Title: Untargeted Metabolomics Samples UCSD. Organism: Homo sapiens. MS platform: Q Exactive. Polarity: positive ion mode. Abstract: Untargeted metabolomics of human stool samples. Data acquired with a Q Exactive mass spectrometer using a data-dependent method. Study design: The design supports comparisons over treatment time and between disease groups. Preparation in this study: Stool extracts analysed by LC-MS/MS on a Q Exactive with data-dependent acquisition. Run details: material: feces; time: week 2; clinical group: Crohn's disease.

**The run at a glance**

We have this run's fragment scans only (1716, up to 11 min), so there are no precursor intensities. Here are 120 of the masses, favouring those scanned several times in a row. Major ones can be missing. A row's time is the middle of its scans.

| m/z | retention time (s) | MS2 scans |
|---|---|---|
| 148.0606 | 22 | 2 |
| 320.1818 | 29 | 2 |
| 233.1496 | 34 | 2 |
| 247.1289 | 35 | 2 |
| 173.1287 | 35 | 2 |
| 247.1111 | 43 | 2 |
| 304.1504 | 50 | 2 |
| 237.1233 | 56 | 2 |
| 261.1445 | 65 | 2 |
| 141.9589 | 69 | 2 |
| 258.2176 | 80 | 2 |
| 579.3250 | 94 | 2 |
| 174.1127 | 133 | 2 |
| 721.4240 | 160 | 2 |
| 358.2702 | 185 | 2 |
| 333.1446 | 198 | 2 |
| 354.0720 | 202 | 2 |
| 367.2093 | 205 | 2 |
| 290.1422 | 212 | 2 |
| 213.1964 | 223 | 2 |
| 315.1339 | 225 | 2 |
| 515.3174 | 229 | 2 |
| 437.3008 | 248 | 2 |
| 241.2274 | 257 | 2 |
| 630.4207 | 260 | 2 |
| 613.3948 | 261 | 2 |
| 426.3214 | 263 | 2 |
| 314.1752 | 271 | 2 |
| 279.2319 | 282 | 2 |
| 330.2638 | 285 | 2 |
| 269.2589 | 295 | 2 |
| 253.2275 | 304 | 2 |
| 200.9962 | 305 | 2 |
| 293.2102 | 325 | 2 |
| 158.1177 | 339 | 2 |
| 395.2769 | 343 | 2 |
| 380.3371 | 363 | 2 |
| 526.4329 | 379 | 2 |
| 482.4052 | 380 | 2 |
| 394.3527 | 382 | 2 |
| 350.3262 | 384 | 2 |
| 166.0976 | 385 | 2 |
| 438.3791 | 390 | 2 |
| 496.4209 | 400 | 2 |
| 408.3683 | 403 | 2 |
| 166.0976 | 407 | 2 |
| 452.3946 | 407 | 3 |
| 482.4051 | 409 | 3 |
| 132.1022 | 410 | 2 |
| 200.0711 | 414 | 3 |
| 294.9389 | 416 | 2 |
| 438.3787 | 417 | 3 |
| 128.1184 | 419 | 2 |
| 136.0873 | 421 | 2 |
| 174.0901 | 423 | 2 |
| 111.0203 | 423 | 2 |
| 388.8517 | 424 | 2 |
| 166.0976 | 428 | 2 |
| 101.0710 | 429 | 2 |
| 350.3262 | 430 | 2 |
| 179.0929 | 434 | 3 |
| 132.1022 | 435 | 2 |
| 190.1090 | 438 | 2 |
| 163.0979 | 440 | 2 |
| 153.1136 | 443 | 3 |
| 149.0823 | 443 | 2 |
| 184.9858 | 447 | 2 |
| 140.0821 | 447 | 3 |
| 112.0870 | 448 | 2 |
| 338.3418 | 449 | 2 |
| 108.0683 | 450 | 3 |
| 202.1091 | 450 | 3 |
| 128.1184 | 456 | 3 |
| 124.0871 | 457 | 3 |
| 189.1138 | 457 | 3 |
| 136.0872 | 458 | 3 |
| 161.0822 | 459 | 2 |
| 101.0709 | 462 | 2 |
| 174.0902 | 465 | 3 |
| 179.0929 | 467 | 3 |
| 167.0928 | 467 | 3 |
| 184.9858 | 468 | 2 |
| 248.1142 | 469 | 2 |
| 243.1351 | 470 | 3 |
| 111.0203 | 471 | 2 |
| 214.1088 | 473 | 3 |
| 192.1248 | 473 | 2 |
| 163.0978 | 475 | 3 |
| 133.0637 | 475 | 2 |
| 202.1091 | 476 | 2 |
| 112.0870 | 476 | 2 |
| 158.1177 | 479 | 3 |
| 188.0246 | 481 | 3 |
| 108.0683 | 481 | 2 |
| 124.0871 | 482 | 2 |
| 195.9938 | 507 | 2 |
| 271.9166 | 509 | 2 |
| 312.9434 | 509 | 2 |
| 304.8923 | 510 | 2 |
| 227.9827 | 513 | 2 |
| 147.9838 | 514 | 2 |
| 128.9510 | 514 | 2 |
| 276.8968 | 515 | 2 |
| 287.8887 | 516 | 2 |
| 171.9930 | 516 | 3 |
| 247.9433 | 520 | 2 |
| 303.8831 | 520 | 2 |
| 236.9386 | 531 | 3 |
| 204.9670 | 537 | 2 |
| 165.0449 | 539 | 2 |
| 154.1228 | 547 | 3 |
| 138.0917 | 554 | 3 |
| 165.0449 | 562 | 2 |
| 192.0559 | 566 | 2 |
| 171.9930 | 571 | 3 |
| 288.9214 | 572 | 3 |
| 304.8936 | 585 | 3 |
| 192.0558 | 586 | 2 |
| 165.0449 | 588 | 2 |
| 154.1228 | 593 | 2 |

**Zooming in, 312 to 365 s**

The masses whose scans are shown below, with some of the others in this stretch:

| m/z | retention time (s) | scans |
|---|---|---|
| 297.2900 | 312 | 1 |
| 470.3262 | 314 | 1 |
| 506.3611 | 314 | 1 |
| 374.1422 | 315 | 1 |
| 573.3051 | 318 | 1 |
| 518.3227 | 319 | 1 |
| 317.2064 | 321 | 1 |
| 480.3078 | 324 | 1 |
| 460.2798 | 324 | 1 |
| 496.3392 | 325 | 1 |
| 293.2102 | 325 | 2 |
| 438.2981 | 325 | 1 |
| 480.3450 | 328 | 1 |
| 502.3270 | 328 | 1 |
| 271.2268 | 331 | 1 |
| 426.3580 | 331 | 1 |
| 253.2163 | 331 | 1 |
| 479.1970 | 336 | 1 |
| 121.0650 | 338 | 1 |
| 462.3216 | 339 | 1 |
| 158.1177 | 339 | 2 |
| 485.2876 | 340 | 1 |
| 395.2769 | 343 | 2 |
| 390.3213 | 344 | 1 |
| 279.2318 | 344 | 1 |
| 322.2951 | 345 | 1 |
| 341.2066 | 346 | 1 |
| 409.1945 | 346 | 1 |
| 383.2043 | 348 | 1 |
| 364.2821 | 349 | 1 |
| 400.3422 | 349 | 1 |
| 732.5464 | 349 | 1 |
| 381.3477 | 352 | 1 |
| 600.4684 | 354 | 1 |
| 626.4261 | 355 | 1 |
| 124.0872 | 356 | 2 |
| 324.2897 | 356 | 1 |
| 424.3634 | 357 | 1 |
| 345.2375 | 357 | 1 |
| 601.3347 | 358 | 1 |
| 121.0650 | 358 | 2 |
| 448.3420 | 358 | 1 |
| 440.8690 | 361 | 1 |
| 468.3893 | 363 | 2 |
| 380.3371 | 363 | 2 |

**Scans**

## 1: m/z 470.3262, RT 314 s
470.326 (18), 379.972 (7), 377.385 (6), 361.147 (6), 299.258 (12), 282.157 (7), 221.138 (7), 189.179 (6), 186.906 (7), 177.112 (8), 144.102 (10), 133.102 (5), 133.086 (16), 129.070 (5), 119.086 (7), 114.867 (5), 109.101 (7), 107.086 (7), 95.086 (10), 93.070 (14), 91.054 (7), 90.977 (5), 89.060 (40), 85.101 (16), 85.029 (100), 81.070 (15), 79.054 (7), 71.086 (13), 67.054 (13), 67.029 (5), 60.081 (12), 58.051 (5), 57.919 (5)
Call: Tentative composition C29H44NO4+. Estimated probability 0.80.
Fragment ions: 60.081 C3H10N+ | 67.054 C5H7+ | 71.086 C5H11+ | 79.054 C6H7+ | 81.070 C6H9+ | 85.029 C4H5O2+ | 85.101 C6H13+ | 91.054 C7H7+ | 93.070 C7H9+ | 95.086 C7H11+ | 107.086 C8H11+ | 109.101 C8H13+ | 119.086 C9H11+ | 129.070 C10H9+ | 133.102 C10H13+ | 144.102 C7H14NO2+ | 299.258 C18H35O3+ loss of C11H9NO | 470.326 C29H44NO4+ (precursor)

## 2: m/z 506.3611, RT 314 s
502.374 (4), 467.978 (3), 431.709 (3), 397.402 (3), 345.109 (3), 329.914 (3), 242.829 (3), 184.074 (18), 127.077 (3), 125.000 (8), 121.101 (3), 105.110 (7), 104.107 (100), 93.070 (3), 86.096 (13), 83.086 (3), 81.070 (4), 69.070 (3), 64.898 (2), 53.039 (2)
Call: Likely the lipid LPC O-18:2 (C26H52NO6P, [M+H]+). Estimated probability 0.75.
Fragment ions: 86.096 C5H12N+ | 104.107 C5H14NO+ | 125.000 C2H6O4P+ | 184.074 C5H15NO4P+

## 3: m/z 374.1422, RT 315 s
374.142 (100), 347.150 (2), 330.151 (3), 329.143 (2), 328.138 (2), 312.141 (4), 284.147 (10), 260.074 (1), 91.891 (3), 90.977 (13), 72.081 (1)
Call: Precursor loses CH2O2 to 328.138. Fragments with one fitting formula: 72.081 C4H10N+. No formula scored well. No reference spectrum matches.

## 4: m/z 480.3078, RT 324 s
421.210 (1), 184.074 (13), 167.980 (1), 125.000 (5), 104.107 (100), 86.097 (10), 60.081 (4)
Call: Tentatively the lipid LPC 15:1 (C23H46NO7P, [M+H]+). Estimated probability 0.56.
Fragment ions: 86.097 C5H12N+ | 104.107 C5H14NO+ | 125.000 C2H6O4P+ | 184.074 C5H15NO4P+

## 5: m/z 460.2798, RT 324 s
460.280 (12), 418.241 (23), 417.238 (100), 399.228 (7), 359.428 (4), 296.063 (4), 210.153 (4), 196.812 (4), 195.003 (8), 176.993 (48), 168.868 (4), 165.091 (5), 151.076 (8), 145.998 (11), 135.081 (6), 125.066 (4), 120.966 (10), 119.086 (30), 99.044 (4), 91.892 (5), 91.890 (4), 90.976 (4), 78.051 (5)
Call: Tentatively the lipid LPE O-16:1 (C21H44NO6P, [M+Na]+). Estimated probability 0.52.
Fragment ions: 119.086 C9H11+ | 135.081 C9H11O+ | 145.998 C2H6NNaO3P+ | 151.076 C9H11O2+ | 165.091 C10H13O2+ | 176.993 C3H7NaO5P+ | 195.003 C3H9NaO6P+ | 399.228 C19H37NaO5P+ loss of C2H7NO | 417.238 C19H39NaO6P+ loss of C2H5N | 460.280 C21H44NNaO6P+ (precursor)

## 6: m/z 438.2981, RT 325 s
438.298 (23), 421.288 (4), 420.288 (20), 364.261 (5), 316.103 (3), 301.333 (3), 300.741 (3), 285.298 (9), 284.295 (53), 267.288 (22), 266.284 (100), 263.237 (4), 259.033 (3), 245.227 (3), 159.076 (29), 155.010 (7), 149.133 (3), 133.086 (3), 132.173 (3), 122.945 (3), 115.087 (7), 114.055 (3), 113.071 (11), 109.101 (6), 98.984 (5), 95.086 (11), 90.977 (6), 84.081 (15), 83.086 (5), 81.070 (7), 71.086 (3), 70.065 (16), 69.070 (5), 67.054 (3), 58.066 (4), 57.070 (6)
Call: Elutes with scan 5, and together they fit one molecule, C21H44NO6P, as [M+Na]+ there and [M+H]+ here. The ion is then C21H45NO6P+.
Fragment ions: 57.070 C4H9+ | 69.070 C5H9+ | 70.065 C4H8N+ | 81.070 C6H9+ | 83.086 C6H11+ | 84.081 C5H10N+ | 95.086 C7H11+ | 98.984 H4O4P+ | 109.101 C8H13+ | 155.010 C3H8O5P+ | 263.237 C18H31O+ | 266.284 C18H36N+ loss of C3H9O6P | 284.295 C18H38NO+ loss of C3H7O5P | 364.261 C18H39NO4P+ loss of C3H6O2 | 420.288 C21H43NO5P+ loss of H2O | 438.298 C21H45NO6P+ (precursor)
Candidates for C21H44NO6P [M+H]+, with the chance of each: CCCCCCCCCCCCCC=CCC(N)COP(=O)(O)OCC(O)CO (in silico), p=9% | CCCCCCCCCCCCCCC=CNCCOP(=O)(O)OCC(O)CO (in silico), p=3% | something else, p=88%

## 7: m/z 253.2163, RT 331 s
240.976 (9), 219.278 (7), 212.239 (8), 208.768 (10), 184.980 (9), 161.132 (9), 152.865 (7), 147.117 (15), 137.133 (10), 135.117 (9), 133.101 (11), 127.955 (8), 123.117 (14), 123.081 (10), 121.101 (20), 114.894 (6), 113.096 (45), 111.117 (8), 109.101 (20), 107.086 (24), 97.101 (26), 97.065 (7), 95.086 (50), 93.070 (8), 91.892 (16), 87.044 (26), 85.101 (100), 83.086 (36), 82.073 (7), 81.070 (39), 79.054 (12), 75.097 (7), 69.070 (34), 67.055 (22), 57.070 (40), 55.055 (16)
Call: Tentatively 10-keto palmitic acid, CCCCCCC(=O)CCCCCCCCC(=O)O (C16H30O3, [M+H-H2O]+). Estimated probability 0.55.
Fragment ions: 55.055 C4H7+ loss of C12H22O2 | 57.070 C4H9+ loss of C12H20O2 | 67.055 C5H7+ loss of C11H22O2 | 69.070 C5H9+ loss of C11H20O2 | 79.054 C6H7+ loss of C10H22O2 | 81.070 C6H9+ loss of C10H20O2 | 83.086 C6H11+ loss of C10H18O2 | 85.101 C6H13+ loss of C10H16O2 | 87.044 C4H7O2+ loss of C12H22 | 93.070 C7H9+ loss of C9H20O2 | 95.086 C7H11+ loss of C9H18O2 | 97.065 C6H9O+ loss of C10H20O | 97.101 C7H13+ loss of C9H16O2 | 107.086 C8H11+ loss of C8H18O2 | 109.101 C8H13+ loss of C8H16O2 | 111.117 C8H15+ loss of C8H14O2 | 113.096 C7H13O+ loss of C9H16O | 121.101 C9H13+ loss of C7H16O2 | 123.081 C8H11O+ loss of C8H18O | 123.117 C9H15+ loss of C7H14O2 | 133.101 C10H13+ | 135.117 C10H15+ loss of C6H14O2 | 137.133 C10H17+ loss of C6H12O2
Candidates for C16H30O3 [M+H-H2O]+, with the chance of each: 10-keto palmitic acid, CCCCCCC(=O)CCCCCCCCC(=O)O, p=55% | something else, p=45%

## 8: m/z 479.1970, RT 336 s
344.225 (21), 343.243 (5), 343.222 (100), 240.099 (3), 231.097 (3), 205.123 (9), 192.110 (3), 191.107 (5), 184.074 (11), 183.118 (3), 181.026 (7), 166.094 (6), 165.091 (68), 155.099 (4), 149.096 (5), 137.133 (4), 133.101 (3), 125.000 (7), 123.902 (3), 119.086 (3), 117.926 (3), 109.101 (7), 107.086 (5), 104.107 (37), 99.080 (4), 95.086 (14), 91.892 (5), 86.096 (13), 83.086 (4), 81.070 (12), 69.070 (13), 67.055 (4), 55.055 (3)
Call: Fragments with one fitting formula: 149.096 C10H13O+, 109.101 C8H13+, 104.107 C5H14NO+, 95.086 C7H11+, 86.096 C5H12N+, 81.070 C6H9+, 69.070 C5H9+. Often a marker: 104.107 (choline); isomers are possible. No formula scored well. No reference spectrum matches.

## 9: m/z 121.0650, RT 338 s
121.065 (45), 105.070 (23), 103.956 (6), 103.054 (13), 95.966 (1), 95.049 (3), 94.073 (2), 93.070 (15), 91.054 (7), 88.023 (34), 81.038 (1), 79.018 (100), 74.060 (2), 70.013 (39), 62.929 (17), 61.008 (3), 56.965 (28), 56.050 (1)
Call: The ion is C8H9O+.

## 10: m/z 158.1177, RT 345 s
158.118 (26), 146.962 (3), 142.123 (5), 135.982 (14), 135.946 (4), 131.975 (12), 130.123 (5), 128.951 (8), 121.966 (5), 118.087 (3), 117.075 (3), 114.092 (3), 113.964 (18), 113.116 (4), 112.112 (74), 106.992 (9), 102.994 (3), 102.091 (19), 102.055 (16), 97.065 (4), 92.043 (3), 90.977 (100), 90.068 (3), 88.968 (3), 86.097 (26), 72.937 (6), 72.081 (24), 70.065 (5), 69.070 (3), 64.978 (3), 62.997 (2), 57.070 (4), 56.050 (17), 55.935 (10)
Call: Ion C8H16NO2+, likely [M+H]+ of C8H15NO2; structure open. Estimated probability 0.87. Class: Carboxylic acids and derivatives.
Fragment ions: 56.050 C3H6N+ loss of C5H10O2 | 70.065 C4H8N+ loss of C4H8O2 | 72.081 C4H10N+ loss of C4H6O2 | 86.097 C5H12N+ loss of C3H4O2 | 102.055 C4H8NO2+ loss of C4H8 | 102.091 C5H12NO+ loss of C3H4O | 112.112 C7H14N+ loss of CH2O2 | 130.123 C7H16NO+ loss of CO | 158.118 C8H16NO2+ (precursor)
Candidates for C8H15NO2 [M+H]+, with the chance of each: 2-(ethenylamino)-4-methylpentanoic acid, C=CNC(CC(C)C)C(=O)O, p=6% | 2-methyl-4-(2-methylpropyl)-1,3-oxazolidin-5-one, CC(C)CC1NC(C)OC1=O, p=6% | something else, p=88%

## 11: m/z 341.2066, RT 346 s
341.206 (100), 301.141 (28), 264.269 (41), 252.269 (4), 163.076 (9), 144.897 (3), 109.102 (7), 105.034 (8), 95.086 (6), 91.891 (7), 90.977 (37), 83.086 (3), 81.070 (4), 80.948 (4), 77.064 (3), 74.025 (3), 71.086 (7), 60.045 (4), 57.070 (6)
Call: Fragments with one fitting formula: 109.102 C8H13+, 95.086 C7H11+, 83.086 C6H11+, 81.070 C6H9+, 71.086 C5H11+, 60.045 C2H6NO+, 57.070 C4H9+. No formula scored well. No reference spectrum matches.

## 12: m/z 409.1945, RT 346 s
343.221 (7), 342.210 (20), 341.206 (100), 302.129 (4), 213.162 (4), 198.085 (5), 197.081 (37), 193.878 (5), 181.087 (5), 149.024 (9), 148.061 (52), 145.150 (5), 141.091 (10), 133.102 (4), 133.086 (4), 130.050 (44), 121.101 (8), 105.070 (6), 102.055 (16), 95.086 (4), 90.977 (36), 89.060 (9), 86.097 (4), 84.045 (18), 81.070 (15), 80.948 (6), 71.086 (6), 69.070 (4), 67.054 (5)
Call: Fragments with one fitting formula: 148.061 C5H10NO4+, 141.091 C8H13O2+, 130.050 C5H8NO3+, 121.101 C9H13+, 105.070 C8H9+, 102.055 C4H8NO2+, 89.060 C4H9O2+, 84.045 C4H6NO+, 81.070 C6H9+, 71.086 C5H11+, 67.054 C5H7+. Often a marker: 84.045 (glutamate or glutamine fragment); isomers are possible. Ranked ion formulas (unconfirmed): C18H30N2NaO7+, score 0.14. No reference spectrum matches.

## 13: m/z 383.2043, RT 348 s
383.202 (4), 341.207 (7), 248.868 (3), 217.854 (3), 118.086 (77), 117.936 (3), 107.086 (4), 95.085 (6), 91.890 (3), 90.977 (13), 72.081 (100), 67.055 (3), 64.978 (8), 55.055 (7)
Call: Fragments with one fitting formula: 118.086 C5H12NO2+, 95.085 C7H11+, 72.081 C4H10N+, 55.055 C4H7+. No formula scored well. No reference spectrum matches.

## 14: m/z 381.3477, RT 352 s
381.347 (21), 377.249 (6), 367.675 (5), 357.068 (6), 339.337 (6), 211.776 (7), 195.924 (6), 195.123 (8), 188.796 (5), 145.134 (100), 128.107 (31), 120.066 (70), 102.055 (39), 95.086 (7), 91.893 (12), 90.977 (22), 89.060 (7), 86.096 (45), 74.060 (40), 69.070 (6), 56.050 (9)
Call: Tentative composition C23H45N2O2+. Estimated probability 0.70.
Fragment ions: 56.050 C3H6N+ | 69.070 C5H9+ | 74.060 C3H8NO+ | 86.096 C5H12N+ | 95.086 C7H11+ | 102.055 C4H8NO2+ | 128.107 C7H14NO+ | 145.134 C7H17N2O+ | 339.337 C21H43N2O+ loss of C2H2O | 381.347 C23H45N2O2+ (precursor)

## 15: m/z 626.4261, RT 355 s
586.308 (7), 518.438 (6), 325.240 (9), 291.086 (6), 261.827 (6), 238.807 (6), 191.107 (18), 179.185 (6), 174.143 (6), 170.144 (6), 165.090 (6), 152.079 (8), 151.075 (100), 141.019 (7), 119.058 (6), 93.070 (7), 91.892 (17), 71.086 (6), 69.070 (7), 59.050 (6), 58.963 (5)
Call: Ion C34H60NO9+, likely [M+NH4]+ of C34H56O9; structure open. Estimated probability 0.91. Class: Prenol lipids. A better scan would help confirm this.
Fragment ions: 59.050 C3H7O+ | 69.070 C5H9+ | 71.086 C5H11+ | 93.070 C7H9+ | 141.019 C6H5O4+ | 151.075 C9H11O2+ | 165.090 C10H13O2+ | 191.107 C12H15O2+

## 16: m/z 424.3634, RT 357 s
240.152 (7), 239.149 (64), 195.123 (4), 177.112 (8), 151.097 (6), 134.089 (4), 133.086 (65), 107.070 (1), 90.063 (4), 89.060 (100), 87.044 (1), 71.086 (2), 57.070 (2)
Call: Likely Laureth-5, CCCCCCCCCCCCOCCOCCOCCOCCOCCO or a close isomer (C22H46O6, [M+NH4]+). Estimated probability 0.78. Class: Organooxygen compounds.
Fragment ions: 151.097 C6H15O4+ | 195.123 C8H19O5+ | 239.149 C10H23O6+ loss of C12H27N
Candidates for C22H46O6 [M+NH4]+, with the chance of each: Laureth-5, CCCCCCCCCCCCOCCOCCOCCOCCOCCO, p=49% | CCCCCCCCCCC(C)OCCOCCOCCOCCOCCO, p=17% | CCCCCCCCCC(CC)OCCOCCOCCOCCOCCO, p=9% | CCCCCCCC(CCCC)OCCOCCOCCOCCOCCO, p=4% | something else, p=21%

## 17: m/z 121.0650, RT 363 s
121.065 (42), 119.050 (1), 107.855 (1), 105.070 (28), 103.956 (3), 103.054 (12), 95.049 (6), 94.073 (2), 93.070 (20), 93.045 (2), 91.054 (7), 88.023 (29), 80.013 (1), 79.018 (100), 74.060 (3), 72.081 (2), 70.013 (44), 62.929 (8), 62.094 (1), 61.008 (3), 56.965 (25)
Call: The ion is C8H9O+. Estimated probability 0.97.
Fragment ions: 79.018 C5H3O+ loss of C3H6 | 91.054 C7H7+ loss of CH2O | 93.070 C7H9+ loss of CO | 95.049 C6H7O+ loss of C2H2 | 103.054 C8H7+ loss of H2O | 121.065 C8H9O+ (precursor)

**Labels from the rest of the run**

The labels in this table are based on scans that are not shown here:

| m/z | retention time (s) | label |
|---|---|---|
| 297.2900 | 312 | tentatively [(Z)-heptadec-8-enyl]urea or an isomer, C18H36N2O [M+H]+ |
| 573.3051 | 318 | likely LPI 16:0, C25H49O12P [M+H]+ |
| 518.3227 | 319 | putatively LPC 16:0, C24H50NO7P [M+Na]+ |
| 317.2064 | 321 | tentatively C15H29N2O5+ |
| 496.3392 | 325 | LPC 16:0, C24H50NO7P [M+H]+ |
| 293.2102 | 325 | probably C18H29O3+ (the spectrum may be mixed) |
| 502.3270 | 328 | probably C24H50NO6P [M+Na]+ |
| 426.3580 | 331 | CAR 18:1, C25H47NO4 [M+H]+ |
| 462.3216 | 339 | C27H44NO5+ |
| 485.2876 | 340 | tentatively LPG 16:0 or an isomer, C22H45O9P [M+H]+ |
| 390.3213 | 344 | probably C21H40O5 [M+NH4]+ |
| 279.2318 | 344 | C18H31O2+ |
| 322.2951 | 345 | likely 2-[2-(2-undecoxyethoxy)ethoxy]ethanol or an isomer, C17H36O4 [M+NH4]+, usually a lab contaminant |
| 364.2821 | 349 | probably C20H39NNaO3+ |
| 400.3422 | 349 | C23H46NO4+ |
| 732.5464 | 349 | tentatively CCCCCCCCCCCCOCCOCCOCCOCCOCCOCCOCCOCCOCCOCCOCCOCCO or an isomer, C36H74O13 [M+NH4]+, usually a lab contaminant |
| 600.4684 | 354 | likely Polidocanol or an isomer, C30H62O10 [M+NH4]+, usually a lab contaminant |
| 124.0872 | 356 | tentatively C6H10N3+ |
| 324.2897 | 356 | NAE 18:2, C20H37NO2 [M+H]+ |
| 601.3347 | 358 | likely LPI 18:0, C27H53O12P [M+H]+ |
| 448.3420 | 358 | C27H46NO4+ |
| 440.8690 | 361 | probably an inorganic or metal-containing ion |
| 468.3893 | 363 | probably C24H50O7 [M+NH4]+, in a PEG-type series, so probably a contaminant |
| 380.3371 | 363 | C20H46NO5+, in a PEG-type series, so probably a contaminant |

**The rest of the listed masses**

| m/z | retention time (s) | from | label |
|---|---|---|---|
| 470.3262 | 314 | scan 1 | tentatively C29H44NO4+ |
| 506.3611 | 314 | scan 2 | likely LPC O-18:2, C26H52NO6P [M+H]+ |
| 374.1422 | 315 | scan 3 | not assigned |
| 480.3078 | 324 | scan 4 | tentatively LPC 15:1, C23H46NO7P [M+H]+ |
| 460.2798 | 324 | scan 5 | tentatively LPE O-16:1, C21H44NO6P [M+Na]+ |
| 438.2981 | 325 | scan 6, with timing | probably [M+H]+ of the molecule that gives 460.2798 (tentatively LPE O-16:1) |
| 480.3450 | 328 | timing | probably [M+H]+ of the molecule that gives 502.3270 (C24H50NO6P) |
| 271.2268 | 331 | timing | probably [M+H]+ of the molecule that gives 253.2163 (tentatively 10-keto palmitic acid) |
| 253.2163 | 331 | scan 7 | tentatively 10-keto palmitic acid, C16H30O3 [M+H-H2O]+ |
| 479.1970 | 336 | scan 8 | not assigned |
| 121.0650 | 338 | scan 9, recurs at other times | probably C8H9O+ (perhaps background, or a peak's tail) |
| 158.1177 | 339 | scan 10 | probably C8H15NO2 [M+H]+ |
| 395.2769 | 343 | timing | probably [M+Na]+ of the molecule that gives 390.3213 (C21H40O5) |
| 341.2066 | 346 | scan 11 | not assigned |
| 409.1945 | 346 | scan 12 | not assigned |
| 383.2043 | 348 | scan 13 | not assigned |
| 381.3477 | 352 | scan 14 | tentatively C23H45N2O2+ |
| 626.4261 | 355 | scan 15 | probably C34H56O9 [M+NH4]+ |
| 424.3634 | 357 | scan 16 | likely Laureth-5 or an isomer, C22H46O6 [M+NH4]+, usually a lab contaminant |
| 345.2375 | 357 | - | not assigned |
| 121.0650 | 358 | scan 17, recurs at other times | C8H9O+ (perhaps background, or a peak's tail) |

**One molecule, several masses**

- At 324 s, 2 masses probably come from one molecule, tentatively LPE O-16:1 (C21H44NO6P): 460.2798 [M+Na]+ and 438.2981 [M+H]+.
- At 328 s, 2 masses probably come from one molecule, C24H50NO6P: 502.3270 [M+Na]+ and 480.3450 [M+H]+.
- At 331 s, 2 masses probably come from one molecule, tentatively 10-keto palmitic acid (C16H30O3): 253.2163 [M+H-H2O]+ and 271.2268 [M+H]+.
- At 344 s, 2 masses probably come from one molecule, C21H40O5: 390.3213 [M+NH4]+ and 395.2769 [M+Na]+.